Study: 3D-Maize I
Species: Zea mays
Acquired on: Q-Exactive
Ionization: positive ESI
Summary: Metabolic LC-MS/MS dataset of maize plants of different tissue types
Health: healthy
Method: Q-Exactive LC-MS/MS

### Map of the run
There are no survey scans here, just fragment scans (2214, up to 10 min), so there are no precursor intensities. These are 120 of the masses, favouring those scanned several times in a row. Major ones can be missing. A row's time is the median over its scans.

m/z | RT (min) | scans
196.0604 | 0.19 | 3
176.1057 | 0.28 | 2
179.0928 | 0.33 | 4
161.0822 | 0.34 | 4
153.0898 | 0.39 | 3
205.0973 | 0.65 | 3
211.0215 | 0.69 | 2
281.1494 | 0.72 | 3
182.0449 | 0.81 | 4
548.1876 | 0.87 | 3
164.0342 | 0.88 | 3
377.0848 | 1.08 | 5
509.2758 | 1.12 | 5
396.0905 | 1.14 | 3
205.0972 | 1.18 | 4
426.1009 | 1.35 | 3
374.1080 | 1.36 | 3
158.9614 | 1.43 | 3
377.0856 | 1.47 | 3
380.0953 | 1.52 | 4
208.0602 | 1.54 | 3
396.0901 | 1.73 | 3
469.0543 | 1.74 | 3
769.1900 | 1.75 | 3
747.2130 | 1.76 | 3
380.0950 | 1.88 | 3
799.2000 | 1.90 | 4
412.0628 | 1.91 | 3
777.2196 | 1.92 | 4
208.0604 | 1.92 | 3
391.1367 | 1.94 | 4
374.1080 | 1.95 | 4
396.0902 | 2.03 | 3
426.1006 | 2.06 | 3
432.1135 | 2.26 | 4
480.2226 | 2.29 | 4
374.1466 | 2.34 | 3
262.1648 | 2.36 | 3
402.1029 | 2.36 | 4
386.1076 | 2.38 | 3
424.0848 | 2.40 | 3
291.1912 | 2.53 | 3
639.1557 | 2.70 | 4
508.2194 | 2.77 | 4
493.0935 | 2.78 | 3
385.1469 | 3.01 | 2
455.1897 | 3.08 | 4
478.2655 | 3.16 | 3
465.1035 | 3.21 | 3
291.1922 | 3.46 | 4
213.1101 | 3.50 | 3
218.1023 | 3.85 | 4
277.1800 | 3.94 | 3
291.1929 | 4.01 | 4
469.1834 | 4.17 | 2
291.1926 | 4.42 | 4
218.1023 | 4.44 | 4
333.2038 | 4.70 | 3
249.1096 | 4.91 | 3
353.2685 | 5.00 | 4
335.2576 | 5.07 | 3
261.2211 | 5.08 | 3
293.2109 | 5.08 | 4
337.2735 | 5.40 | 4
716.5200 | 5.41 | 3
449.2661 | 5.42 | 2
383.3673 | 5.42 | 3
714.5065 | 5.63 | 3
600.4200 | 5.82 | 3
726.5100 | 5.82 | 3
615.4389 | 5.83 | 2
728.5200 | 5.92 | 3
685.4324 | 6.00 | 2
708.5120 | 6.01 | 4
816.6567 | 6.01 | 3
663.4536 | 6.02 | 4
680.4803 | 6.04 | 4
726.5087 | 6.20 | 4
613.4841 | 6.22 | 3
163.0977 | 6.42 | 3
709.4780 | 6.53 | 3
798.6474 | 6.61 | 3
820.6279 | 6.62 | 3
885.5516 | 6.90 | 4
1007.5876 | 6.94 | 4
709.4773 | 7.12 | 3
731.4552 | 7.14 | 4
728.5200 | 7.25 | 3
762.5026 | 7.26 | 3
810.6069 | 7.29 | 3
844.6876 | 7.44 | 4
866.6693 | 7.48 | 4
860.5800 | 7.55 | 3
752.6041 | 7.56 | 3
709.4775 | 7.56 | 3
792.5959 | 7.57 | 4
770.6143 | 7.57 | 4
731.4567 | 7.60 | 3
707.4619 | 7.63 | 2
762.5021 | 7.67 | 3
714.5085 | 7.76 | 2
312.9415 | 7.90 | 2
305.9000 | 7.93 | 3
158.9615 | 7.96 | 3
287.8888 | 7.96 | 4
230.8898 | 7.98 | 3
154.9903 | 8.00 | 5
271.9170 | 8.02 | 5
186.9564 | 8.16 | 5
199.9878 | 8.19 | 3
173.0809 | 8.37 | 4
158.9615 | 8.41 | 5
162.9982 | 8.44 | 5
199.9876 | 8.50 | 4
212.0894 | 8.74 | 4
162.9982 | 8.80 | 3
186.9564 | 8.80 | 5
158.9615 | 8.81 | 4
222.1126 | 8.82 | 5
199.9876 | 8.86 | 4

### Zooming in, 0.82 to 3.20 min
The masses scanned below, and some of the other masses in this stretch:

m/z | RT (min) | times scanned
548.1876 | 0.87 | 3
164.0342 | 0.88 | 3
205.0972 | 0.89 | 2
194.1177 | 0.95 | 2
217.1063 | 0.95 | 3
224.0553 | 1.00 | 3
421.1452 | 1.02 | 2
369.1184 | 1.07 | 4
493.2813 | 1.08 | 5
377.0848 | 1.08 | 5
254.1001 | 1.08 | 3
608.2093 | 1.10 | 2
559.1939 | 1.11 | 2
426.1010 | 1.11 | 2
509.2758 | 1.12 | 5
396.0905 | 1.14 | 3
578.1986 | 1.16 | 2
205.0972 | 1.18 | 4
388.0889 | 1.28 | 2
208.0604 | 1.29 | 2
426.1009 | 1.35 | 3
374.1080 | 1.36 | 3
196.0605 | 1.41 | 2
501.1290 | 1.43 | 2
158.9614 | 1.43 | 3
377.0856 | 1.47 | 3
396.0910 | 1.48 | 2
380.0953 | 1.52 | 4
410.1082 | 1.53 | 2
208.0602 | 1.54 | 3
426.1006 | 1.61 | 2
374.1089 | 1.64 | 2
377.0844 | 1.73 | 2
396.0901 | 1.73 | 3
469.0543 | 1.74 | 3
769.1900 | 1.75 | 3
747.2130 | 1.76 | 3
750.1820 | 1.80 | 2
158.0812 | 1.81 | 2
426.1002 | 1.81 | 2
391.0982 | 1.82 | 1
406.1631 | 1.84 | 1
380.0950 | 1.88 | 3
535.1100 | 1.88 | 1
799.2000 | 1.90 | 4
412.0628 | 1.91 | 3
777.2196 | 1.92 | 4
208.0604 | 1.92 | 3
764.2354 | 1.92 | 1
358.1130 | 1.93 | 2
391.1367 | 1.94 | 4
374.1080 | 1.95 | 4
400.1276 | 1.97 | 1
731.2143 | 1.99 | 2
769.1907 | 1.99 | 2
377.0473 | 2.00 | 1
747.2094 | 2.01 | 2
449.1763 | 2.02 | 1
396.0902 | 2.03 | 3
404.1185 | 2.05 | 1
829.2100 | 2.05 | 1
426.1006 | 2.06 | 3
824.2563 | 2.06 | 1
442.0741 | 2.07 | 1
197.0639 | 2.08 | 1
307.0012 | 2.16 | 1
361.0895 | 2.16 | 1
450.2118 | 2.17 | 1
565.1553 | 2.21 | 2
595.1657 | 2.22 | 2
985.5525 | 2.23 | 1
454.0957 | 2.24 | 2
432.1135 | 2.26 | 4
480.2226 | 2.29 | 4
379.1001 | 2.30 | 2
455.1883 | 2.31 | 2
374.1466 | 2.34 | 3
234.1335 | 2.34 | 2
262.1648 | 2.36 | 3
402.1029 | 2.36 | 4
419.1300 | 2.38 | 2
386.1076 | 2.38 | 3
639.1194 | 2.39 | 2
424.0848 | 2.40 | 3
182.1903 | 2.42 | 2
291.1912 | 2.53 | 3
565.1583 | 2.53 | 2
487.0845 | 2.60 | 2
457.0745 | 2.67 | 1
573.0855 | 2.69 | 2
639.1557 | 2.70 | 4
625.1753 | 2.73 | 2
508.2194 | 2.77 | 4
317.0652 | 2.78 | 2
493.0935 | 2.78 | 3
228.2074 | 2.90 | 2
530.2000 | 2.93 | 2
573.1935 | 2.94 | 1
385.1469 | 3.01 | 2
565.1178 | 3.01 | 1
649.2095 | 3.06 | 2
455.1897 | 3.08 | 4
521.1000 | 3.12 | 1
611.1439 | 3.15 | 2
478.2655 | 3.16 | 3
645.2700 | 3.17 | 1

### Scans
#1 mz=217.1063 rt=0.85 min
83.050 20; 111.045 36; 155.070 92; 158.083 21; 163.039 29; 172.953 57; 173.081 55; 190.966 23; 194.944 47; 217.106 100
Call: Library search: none. Formula: undetermined. By mass alone: 111.045 C6H7O2+.

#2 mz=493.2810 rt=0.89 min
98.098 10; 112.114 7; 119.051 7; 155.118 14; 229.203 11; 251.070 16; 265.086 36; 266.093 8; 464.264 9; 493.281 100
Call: [M+H]+ of C28H36N4O4; a weak lead is O=C1C2c3cc(ccc3OC2c2ccc(O)cc2)C2CC(O)=NCCCN1CCCCNCCCN2 or something close to it. Class: 2-arylbenzofuran flavonoids.
Peaks: 155.118 = C8H15N2O+; 229.203 = C11H25N4O+; 251.070 = C16H11O3+; 265.086 = C17H13O3+; 266.093 = C15H12N3O2+; 493.281 = C28H37N4O4+ precursor
Structure candidates for C28H36N4O4 [M+H]+, most likely first: O=C1C2c3cc(ccc3OC2c2ccc(O)cc2)C2CC(O)=NCCCN1CCCCNCCCN2: 0.35; O=C1CC2NCCCNCCCCN(CCCN1)C(=O)C=Cc1ccc(O)c(c1)Oc1ccc2cc1: 0.12; O=C1CC2NCCCNCCCCN(CCCN1)C(=O)C1c3c(cccc32)OC1c1ccc(O)cc1: 0.11; O=C1CC2NCCCCNCCCN(CCCN1)C(=O)C1c3cc2ccc3OC1c1ccc(O)cc1: 0.06; something else: 0.36

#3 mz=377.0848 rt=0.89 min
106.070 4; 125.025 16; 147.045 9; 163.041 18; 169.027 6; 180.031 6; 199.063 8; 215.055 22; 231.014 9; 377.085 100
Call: Composition C16H18NaO9+; not identified further. This scan alone may not settle the call.

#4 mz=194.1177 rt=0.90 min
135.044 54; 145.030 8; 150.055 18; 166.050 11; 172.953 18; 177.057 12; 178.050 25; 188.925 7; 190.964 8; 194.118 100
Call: Composition C11H16NO2+; not identified further.

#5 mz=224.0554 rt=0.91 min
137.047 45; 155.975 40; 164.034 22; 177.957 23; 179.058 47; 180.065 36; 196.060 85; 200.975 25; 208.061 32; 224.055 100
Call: Ion formula probably C10H10NO5+.

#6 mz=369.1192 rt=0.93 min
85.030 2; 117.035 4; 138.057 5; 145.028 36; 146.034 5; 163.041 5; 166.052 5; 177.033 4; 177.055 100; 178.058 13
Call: C17H21O9+; most likely C17H20O9 as [M+H]+. No structure assigned. This scan alone may not settle the call.
Peaks: 145.028 = C9H5O2+; 177.055 = C10H9O3+
Structure candidates for C17H20O9 [M+H]+, most likely first: 4-Feruloylquinic acid, COc1cc(C=CC(=O)OC2C(O)CC(O)(C(=O)O)CC2O)ccc1O: 0.08; 3-O-Feruloylquinic acid, COc1cc(C=CC(=O)OC2CC(O)(C(=O)O)CC(O)C2O)ccc1O: 0.06; COc1ccc(C=CC(=O)OC2C(O)CC(O)(C(=O)O)CC2O)cc1O: 0.03; something else: 0.83

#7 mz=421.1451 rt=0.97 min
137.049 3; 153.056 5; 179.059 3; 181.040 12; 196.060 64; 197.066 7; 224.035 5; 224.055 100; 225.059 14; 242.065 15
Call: [M+NH4]+ of C16H21NO11; probably COc1ccc2c(c1OC)OC(OC1OC(CO)C(O)C(O)C1O)C(=O)N2O or a near isomer. Class: Organooxygen compounds.
Peaks: 196.060 = C9H10NO4+; 224.055 = C10H10NO5+; 242.065 = C10H12NO6+

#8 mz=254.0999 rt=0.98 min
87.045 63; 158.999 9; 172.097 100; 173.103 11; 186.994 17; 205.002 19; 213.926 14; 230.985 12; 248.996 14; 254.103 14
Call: C10H17NNaO5+; most likely C10H17NO5 as [M+Na]+. No structure assigned.
Peaks: 87.045 = C4H7O2+; 172.097 = C8H14NO3+ (loss of C2H3NaO2); 254.103 = C10H17NNaO5+ precursor
Structure candidates for C10H17NO5 [M+Na]+, most likely first: 2-[acetyl(2-acetyloxyethyl)amino]ethyl acetate, CC(=O)OCCN(CCOC(C)=O)C(C)=O: 0.45; something else: 0.55

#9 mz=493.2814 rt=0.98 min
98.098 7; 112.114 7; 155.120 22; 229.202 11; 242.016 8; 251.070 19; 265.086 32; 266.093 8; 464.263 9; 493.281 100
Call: Composition C28H37N4O4+; not identified further. This scan alone may not settle the call.

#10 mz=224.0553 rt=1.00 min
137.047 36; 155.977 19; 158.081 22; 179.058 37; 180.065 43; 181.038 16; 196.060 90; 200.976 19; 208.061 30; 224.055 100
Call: Ion formula probably C10H10NO5+.
Peaks: 137.047 = C7H7NO2+•; 179.058 = C9H9NO3+•; 180.065 = C9H10NO3+ (loss of CO2); 181.038 = C8H7NO4+•; 196.060 = C9H10NO4+ (loss of CO); 224.055 = C10H10NO5+ precursor

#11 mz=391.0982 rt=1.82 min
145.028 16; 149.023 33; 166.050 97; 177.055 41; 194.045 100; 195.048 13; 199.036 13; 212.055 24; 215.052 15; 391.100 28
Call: Composition C17H20NaO9+; not identified further. Much of the strong signal is not assigned to this ion.

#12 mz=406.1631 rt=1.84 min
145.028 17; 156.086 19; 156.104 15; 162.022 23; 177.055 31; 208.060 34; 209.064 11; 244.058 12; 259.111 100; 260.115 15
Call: C16H28N3O7S+; most likely C16H27N3O7S as [M+H]+. No structure assigned. Class: Carboxylic acids and derivatives. This scan alone may not settle the call.
Peaks: 145.028 = C9H5O2+; 162.022 = C5H8NO3S+; 177.055 = C10H9O3+; 208.060 = C10H10NO4+; 244.058 = C10H12O7+•; 259.111 = C11H19N2O3S+
Structure candidates for C16H27N3O7S [M+H]+, most likely first: CCCC(CC=O)SCC(NC(=O)CCC(N)C(=O)O)C(=O)NCC(=O)O: 0.27; something else: 0.73

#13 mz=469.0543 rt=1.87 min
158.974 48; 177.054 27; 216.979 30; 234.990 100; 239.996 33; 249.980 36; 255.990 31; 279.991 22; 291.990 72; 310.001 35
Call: Likely metal adduct ion.

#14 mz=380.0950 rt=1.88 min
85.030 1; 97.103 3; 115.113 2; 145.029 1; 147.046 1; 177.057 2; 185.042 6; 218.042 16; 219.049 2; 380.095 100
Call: [M+Na]+ of C15H19NO9; a weak lead is HMBOA + O-Hex, COc1ccc2c(c1)OC(OC1OC(CO)C(O)C(O)C1O)C(=O)N2 or something close to it.
Peaks: 145.029 = C9H5O2+; 177.057 = C13H7N+•; 185.042 = C6H10NaO5+; 218.042 = C9H9NNaO4+; 380.095 = C15H19NNaO9+ precursor

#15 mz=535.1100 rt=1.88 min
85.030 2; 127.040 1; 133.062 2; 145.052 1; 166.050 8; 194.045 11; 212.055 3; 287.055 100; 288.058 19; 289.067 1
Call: Ion formula probably C24H23O14+. This scan alone may not settle the call.
Peaks: 287.055 = C15H11O6+

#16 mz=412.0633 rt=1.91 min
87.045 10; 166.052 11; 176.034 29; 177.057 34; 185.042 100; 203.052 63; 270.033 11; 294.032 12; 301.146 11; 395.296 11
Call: Ion formula probably C15H19KNO10+. This ion alone may not settle the call.

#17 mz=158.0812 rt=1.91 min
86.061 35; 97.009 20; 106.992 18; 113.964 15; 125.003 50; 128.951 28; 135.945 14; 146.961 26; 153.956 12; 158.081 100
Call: Composition C7H12NO3+; not identified further. This ion alone may not settle the call. Much of the strong signal is not assigned to this ion.

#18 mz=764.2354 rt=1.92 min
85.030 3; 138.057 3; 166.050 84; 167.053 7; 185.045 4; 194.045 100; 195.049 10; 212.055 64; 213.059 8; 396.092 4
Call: [2M+NH4]+ of C15H19NO10; probably DIMBOA + O-Hex, COc1ccc2c(c1)OC(OC1OC(CO)C(O)C(O)C1O)C(=O)N2O or a near isomer. This ion alone may not settle the call.
Peaks: 166.050 = C8H8NO3+; 194.045 = C9H8NO4+; 212.055 = C9H10NO5+; 396.092 = C17H18NO10+

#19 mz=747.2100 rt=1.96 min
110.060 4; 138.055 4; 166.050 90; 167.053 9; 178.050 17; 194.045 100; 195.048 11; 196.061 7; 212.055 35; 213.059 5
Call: Ion formula probably C30H39N2O20+. Class: Organooxygen compounds.
Peaks: 110.060 = C6H8NO+; 138.055 = C7H8NO2+; 166.050 = C8H8NO3+; 178.050 = C9H8NO3+; 194.045 = C9H8NO4+; 196.061 = C9H10NO4+; 212.055 = C9H10NO5+

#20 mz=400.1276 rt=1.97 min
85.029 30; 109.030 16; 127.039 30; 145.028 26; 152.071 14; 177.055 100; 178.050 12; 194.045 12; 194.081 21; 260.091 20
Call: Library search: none. Formula: undetermined. By mass alone: 127.039 C6H7O3+, 85.029 C4H5O2+.

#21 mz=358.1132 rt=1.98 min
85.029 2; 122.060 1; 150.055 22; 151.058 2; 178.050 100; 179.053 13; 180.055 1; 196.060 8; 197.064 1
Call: Comes out with scan 14, and the two masses fit one molecule, C15H19NO9, as [M+Na]+ there and [M+H]+ here. [M+H]+ of C15H19NO9; probably HMBOA + O-Hex, COc1ccc2c(c1)OC(OC1OC(CO)C(O)C(O)C1O)C(=O)N2 or a near isomer.
Peaks: 150.055 = C8H8NO2+; 178.050 = C9H8NO3+; 196.060 = C9H10NO4+

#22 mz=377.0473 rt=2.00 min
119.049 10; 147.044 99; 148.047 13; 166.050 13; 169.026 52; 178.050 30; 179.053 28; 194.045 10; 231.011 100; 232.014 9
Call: [M+Na]+ of C15H14O10; best candidate, uncertain: O=C(O)CC(O)(C(=O)O)C(OC(=O)C=Cc1ccc(O)cc1)C(=O)O.
Peaks: 119.049 = C8H7O+; 147.044 = C9H7O2+; 169.026 = C9H6NaO2+; 231.011 = C6H8NaO8+
Structure candidates for C15H14O10 [M+Na]+, most likely first: O=C(O)CC(O)(C(=O)O)C(OC(=O)C=Cc1ccc(O)cc1)C(=O)O: 0.58; something else: 0.42

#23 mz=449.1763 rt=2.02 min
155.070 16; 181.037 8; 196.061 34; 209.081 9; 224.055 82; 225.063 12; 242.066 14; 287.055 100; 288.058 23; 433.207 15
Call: Ion formula probably C18H29N2O11+.
Peaks: 155.070 = C8H11O3+; 196.061 = C9H10NO4+; 209.081 = C11H13O4+; 224.055 = C10H10NO5+; 225.063 = C10H11NO5+•; 242.066 = C10H12NO6+; 287.055 = C15H11O6+

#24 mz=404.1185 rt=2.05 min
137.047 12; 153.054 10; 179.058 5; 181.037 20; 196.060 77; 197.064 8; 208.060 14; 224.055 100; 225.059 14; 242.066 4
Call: [M+H]+ of C16H21NO11; a weak lead is COc1ccc2c(c1OC)OC(OC1OC(CO)C(O)C(O)C1O)C(=O)N2O or something close to it. Class: Organooxygen compounds.
Peaks: 137.047 = C7H7NO2+•; 153.054 = C8H9O3+; 181.037 = C8H7NO4+•; 196.060 = C9H10NO4+; 208.060 = C10H10NO4+; 224.055 = C10H10NO5+; 242.066 = C10H12NO6+

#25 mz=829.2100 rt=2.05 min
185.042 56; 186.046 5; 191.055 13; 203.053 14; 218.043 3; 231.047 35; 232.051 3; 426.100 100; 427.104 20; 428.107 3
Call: Appears at about the same time as scan 24, and together they fit one molecule, C16H21NO11, as [M+H]+ there and [2M+Na]+ here. That would make the ion C32H42N2NaO22+.
Peaks: 185.042 = C6H10NaO5+; 191.055 = C7H11O6+; 203.053 = C6H12NaO6+; 426.100 = C16H21NNaO11+

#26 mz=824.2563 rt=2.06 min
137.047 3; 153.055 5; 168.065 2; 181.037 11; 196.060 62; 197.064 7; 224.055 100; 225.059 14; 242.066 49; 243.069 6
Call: Elutes with scan 24, and together they fit one molecule, C16H21NO11, as [M+H]+ there and [2M+NH4]+ here. So this ion is probably C32H46N3O22+.
Peaks: 153.055 = C8H9O3+; 181.037 = C8H7NO4+•; 196.060 = C9H10NO4+; 224.055 = C10H10NO5+; 242.066 = C10H12NO6+

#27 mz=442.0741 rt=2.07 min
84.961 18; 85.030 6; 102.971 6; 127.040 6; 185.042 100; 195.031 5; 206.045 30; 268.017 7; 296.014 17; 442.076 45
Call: Elutes with scan 24, and together they fit one molecule, C16H21NO11, as [M+H]+ there and [M+K]+ here. That would make the ion C16H21KNO11+.

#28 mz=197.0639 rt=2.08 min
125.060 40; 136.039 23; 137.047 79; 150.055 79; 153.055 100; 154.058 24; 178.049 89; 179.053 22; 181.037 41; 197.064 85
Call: C9H10NO4+; most likely C9H9NO4 as [M+H]+. No structure assigned. What was isolated is the M+1 isotope of that ion.

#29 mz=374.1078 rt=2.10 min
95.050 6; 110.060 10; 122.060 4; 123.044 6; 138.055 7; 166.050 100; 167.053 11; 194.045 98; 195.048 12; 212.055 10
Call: Elutes with scan 18, and together they fit one molecule, C15H19NO10, as [2M+NH4]+ there and [M+H]+ here. Formula C15H19NO10, ion [M+H]+. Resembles DIMBOA + O-Hex (COc1ccc2c(c1)OC(OC1OC(CO)C(O)C(O)C1O)C(=O)N2O) but not peak for peak; possibly an isomer. (Organic oxygen compounds > Organooxygen compounds).
Peaks: 95.050 = C6H7O+; 110.060 = C6H8NO+; 122.060 = C7H8NO+; 138.055 = C7H8NO2+; 166.050 = C8H8NO3+; 194.045 = C9H8NO4+; 212.055 = C9H10NO5+

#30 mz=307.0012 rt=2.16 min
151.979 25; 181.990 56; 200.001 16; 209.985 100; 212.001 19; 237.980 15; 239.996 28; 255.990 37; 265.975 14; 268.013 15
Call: Reads as iron adduct ion (FeC11H11N2O5+).

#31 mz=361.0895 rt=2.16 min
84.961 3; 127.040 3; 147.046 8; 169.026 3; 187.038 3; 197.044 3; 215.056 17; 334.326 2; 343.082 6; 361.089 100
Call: Composition C16H18NaO8+; not identified further. This scan alone may not settle the call.

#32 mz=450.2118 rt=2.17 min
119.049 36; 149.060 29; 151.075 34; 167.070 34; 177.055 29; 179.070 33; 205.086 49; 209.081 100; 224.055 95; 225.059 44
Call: Composition C23H32NO8+; not identified further. This scan alone may not settle the call.
Peaks: 119.049 = C8H7O+; 149.060 = C9H9O2+; 151.075 = C9H11O2+; 167.070 = C9H11O3+; 177.055 = C10H9O3+; 179.070 = C10H11O3+; 205.086 = C12H13O3+; 209.081 = C11H13O4+; 224.055 = C10H10NO5+

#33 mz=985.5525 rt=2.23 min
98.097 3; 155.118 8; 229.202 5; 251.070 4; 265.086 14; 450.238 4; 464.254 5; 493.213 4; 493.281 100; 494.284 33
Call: Ion formula probably C56H73N8O8+.
Peaks: 155.118 = C8H15N2O+; 229.202 = C11H25N4O+; 251.070 = C16H11O3+; 464.254 = C27H34N3O4+

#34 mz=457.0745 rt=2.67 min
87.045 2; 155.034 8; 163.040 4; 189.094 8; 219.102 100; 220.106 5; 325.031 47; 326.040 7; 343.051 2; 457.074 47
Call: Ion formula probably C20H18NaO11+.
Peaks: 155.034 = C7H7O4+; 219.102 = C13H15O3+; 325.031 = C15H10NaO7+; 457.074 = C20H18NaO11+ precursor

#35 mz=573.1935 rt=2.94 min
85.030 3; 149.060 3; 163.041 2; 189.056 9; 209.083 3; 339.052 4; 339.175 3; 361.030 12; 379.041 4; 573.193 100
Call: Composition C27H34NaO12+; not identified further. This ion alone may not settle the call.

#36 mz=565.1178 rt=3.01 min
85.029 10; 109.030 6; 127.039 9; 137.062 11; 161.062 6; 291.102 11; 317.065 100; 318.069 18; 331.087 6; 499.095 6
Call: [M+H]+ of C25H24O15; a weak lead is COc1c(-c2ccc(O)c(O)c2)oc2cc(OC3OC(COC(=O)CC(=O)O)C(O)C(O)C3O)cc(O)c2c1=O or something close to it. Class: Flavonoids.
Peaks: 85.029 = C4H5O2+; 127.039 = C6H7O3+; 291.102 = C19H15O3+; 317.065 = C16H13O7+

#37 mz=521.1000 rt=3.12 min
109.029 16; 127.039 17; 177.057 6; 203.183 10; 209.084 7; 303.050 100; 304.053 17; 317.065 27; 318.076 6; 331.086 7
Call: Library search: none. Formula: undetermined. By mass alone: 127.039 C6H7O3+, 109.029 C6H5O2+.

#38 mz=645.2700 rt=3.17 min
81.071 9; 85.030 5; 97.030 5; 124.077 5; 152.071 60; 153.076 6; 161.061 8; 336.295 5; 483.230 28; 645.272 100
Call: Ion formula probably C28H46NaO15+. This scan alone may not settle the call.

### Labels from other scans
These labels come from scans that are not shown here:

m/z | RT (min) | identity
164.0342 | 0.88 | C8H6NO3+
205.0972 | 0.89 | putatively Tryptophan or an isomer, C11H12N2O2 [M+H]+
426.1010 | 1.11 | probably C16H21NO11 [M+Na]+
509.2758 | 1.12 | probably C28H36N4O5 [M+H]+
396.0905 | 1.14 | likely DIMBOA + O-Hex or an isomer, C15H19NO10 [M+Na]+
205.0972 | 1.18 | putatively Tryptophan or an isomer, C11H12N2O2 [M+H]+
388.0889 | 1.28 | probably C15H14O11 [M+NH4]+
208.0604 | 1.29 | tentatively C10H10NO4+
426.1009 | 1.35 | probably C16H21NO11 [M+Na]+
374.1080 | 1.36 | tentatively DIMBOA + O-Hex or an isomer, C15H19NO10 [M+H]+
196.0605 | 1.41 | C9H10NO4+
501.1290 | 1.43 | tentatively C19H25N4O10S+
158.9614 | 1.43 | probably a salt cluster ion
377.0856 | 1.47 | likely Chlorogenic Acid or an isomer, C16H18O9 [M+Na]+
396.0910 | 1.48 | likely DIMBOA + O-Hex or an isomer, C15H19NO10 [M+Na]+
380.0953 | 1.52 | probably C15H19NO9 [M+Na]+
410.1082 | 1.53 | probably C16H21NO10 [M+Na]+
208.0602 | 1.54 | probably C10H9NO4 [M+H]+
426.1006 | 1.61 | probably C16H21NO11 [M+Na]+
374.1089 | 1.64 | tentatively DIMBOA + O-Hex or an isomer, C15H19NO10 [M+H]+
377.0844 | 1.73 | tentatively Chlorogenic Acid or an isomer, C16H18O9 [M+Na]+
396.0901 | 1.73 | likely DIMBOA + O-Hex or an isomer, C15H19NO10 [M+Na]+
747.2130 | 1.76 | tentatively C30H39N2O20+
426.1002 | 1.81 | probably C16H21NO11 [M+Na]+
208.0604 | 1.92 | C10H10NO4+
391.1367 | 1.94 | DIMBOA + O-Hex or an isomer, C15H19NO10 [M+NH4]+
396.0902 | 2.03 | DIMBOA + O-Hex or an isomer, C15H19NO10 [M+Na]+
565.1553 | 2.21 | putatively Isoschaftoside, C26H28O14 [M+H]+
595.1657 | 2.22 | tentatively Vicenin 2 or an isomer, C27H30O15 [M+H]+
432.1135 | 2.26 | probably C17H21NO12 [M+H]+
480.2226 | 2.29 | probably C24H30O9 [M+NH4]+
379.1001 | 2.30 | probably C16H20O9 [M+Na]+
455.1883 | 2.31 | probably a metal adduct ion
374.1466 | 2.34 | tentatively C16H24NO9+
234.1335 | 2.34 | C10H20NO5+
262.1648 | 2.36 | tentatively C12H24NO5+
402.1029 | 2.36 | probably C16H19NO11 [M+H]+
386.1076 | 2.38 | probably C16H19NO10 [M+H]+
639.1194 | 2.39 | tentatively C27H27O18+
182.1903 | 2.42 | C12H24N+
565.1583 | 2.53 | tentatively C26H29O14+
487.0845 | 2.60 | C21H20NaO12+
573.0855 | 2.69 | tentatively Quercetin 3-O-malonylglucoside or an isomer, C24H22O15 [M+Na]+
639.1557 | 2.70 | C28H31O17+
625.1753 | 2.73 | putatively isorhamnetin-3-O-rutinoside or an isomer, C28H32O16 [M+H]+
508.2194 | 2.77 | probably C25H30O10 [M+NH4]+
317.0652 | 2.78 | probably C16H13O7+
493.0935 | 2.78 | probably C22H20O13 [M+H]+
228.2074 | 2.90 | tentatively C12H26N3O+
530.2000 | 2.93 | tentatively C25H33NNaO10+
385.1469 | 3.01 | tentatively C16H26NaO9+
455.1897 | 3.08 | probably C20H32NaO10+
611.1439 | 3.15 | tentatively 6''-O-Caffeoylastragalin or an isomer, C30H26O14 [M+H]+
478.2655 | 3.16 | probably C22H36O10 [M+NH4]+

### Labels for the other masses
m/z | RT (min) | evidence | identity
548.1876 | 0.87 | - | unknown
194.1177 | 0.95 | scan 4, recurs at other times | probably C11H16NO2+ (perhaps background, or a peak's tail)
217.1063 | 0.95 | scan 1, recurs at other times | unknown (perhaps background, or a peak's tail)
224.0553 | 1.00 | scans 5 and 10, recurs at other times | tentatively C10H10NO5+ (perhaps background, or a peak's tail)
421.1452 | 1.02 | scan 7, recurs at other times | likely COc1ccc2c(c1OC)OC(OC1OC(CO)C(O)C(O)C1O)C(=O)N2O or an isomer, C16H21NO11 [M+NH4]+ (perhaps background, or a peak's tail)
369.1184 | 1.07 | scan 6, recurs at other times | probably C17H20O9 [M+H]+ (perhaps background, or a peak's tail)
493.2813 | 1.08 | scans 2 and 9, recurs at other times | tentatively O=C1C2c3cc(ccc3OC2c2ccc(O)cc2)C2CC(O)=NCCCN1CCCCNCCCN2 or an isomer, C28H36N4O4 [M+H]+ (perhaps background, or a peak's tail)
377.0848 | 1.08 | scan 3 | probably C16H18NaO9+
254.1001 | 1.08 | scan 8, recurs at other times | probably C10H17NO5 [M+Na]+ (perhaps background, or a peak's tail)
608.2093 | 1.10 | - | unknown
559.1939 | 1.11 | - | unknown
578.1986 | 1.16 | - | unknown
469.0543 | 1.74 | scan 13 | probably a metal adduct ion
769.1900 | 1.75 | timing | probably [2M+Na]+ of the molecule that gives 396.0901 (likely DIMBOA + O-Hex or an isomer)
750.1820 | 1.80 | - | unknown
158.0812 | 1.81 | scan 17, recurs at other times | probably C7H12NO3+ (the spectrum may be mixed) (perhaps background, or a peak's tail)
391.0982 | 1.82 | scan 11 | probably C17H20NaO9+ (the spectrum may be mixed)
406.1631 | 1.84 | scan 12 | probably C16H27N3O7S [M+H]+
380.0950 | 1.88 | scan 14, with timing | probably [M+Na]+ of the molecule that gives 358.1130 (likely HMBOA + O-Hex or an isomer)
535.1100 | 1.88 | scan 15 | tentatively C24H23O14+
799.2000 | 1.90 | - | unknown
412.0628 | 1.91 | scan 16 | tentatively C15H19KNO10+
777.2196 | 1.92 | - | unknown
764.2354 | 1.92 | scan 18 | likely DIMBOA + O-Hex or an isomer, C15H19NO10 [2M+NH4]+
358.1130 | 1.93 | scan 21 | likely HMBOA + O-Hex or an isomer, C15H19NO9 [M+H]+
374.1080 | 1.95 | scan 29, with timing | probably [M+H]+ of the molecule that gives 396.0902 (DIMBOA + O-Hex or an isomer)
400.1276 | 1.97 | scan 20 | unknown
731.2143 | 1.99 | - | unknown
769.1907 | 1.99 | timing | probably [2M+Na]+ of the molecule that gives 396.0902 (DIMBOA + O-Hex or an isomer)
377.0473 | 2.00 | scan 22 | tentatively O=C(O)CC(O)(C(=O)O)C(OC(=O)C=Cc1ccc(O)cc1)C(=O)O, C15H14O10 [M+Na]+
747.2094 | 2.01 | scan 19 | tentatively C30H39N2O20+
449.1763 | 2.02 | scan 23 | tentatively C18H29N2O11+
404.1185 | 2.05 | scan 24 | tentatively COc1ccc2c(c1OC)OC(OC1OC(CO)C(O)C(O)C1O)C(=O)N2O or an isomer, C16H21NO11 [M+H]+
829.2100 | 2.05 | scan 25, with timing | probably [2M+Na]+ of the molecule that gives 404.1185 (C16H21NO11)
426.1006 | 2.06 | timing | probably [M+Na]+ of the molecule that gives 404.1185 (C16H21NO11)
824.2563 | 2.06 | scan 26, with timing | probably [2M+NH4]+ of the molecule that gives 404.1185 (C16H21NO11)
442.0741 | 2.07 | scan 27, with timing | probably [M+K]+ of the molecule that gives 404.1185 (C16H21NO11)
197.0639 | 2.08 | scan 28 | perhaps an isotope peak of C9H10NO4+
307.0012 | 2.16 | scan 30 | probably an iron adduct ion
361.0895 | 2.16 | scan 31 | probably C16H18NaO8+
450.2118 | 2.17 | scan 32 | probably C23H32NO8+
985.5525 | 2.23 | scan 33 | tentatively C56H73N8O8+
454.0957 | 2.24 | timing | probably [M+Na]+ of the molecule that gives 432.1135 (C17H21NO12)
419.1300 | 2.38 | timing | probably [M+NH4]+ of the molecule that gives 402.1029 (C16H19NO11)
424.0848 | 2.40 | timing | probably [M+Na]+ of the molecule that gives 402.1029 (C16H19NO11)
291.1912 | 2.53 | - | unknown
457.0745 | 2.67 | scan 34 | tentatively C20H18NaO11+
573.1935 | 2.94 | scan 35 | probably C27H34NaO12+
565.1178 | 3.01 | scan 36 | tentatively COc1c(-c2ccc(O)c(O)c2)oc2cc(OC3OC(COC(=O)CC(=O)O)C(O)C(O)C3O)cc(O)c2c1=O or an isomer, C25H24O15 [M+H]+
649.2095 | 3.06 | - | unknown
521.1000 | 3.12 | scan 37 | unknown
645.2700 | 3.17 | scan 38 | tentatively C28H46NaO15+

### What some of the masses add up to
- At 1.73 min, 2 masses probably come from one molecule, likely DIMBOA + O-Hex or an isomer (C15H19NO10): 396.0901 [M+Na]+ and 769.1900 [2M+Na]+.
- At 1.93 min, 2 masses probably come from one molecule, likely HMBOA + O-Hex or an isomer (C15H19NO9): 358.1130 [M+H]+ and 380.0950 [M+Na]+.
- At 2.03 min, 3 masses probably come from one molecule, DIMBOA + O-Hex or an isomer (C15H19NO10): 396.0902 [M+Na]+, 374.1080 [M+H]+ and 769.1907 [2M+Na]+.
- At 2.05 min, 5 masses probably come from one molecule, tentatively COc1ccc2c(c1OC)OC(OC1OC(CO)C(O)C(O)C1O)C(=O)N2O or an isomer (C16H21NO11): 404.1185 [M+H]+, 426.1006 [M+Na]+, 442.0741 [M+K]+, 829.2100 [2M+Na]+ and 824.2563 [2M+NH4]+.
- At 2.26 min, 2 masses probably come from one molecule, C17H21NO12: 432.1135 [M+H]+ and 454.0957 [M+Na]+.
- At 2.36 min, 3 masses probably come from one molecule, C16H19NO11: 402.1029 [M+H]+, 424.0848 [M+Na]+ and 419.1300 [M+NH4]+.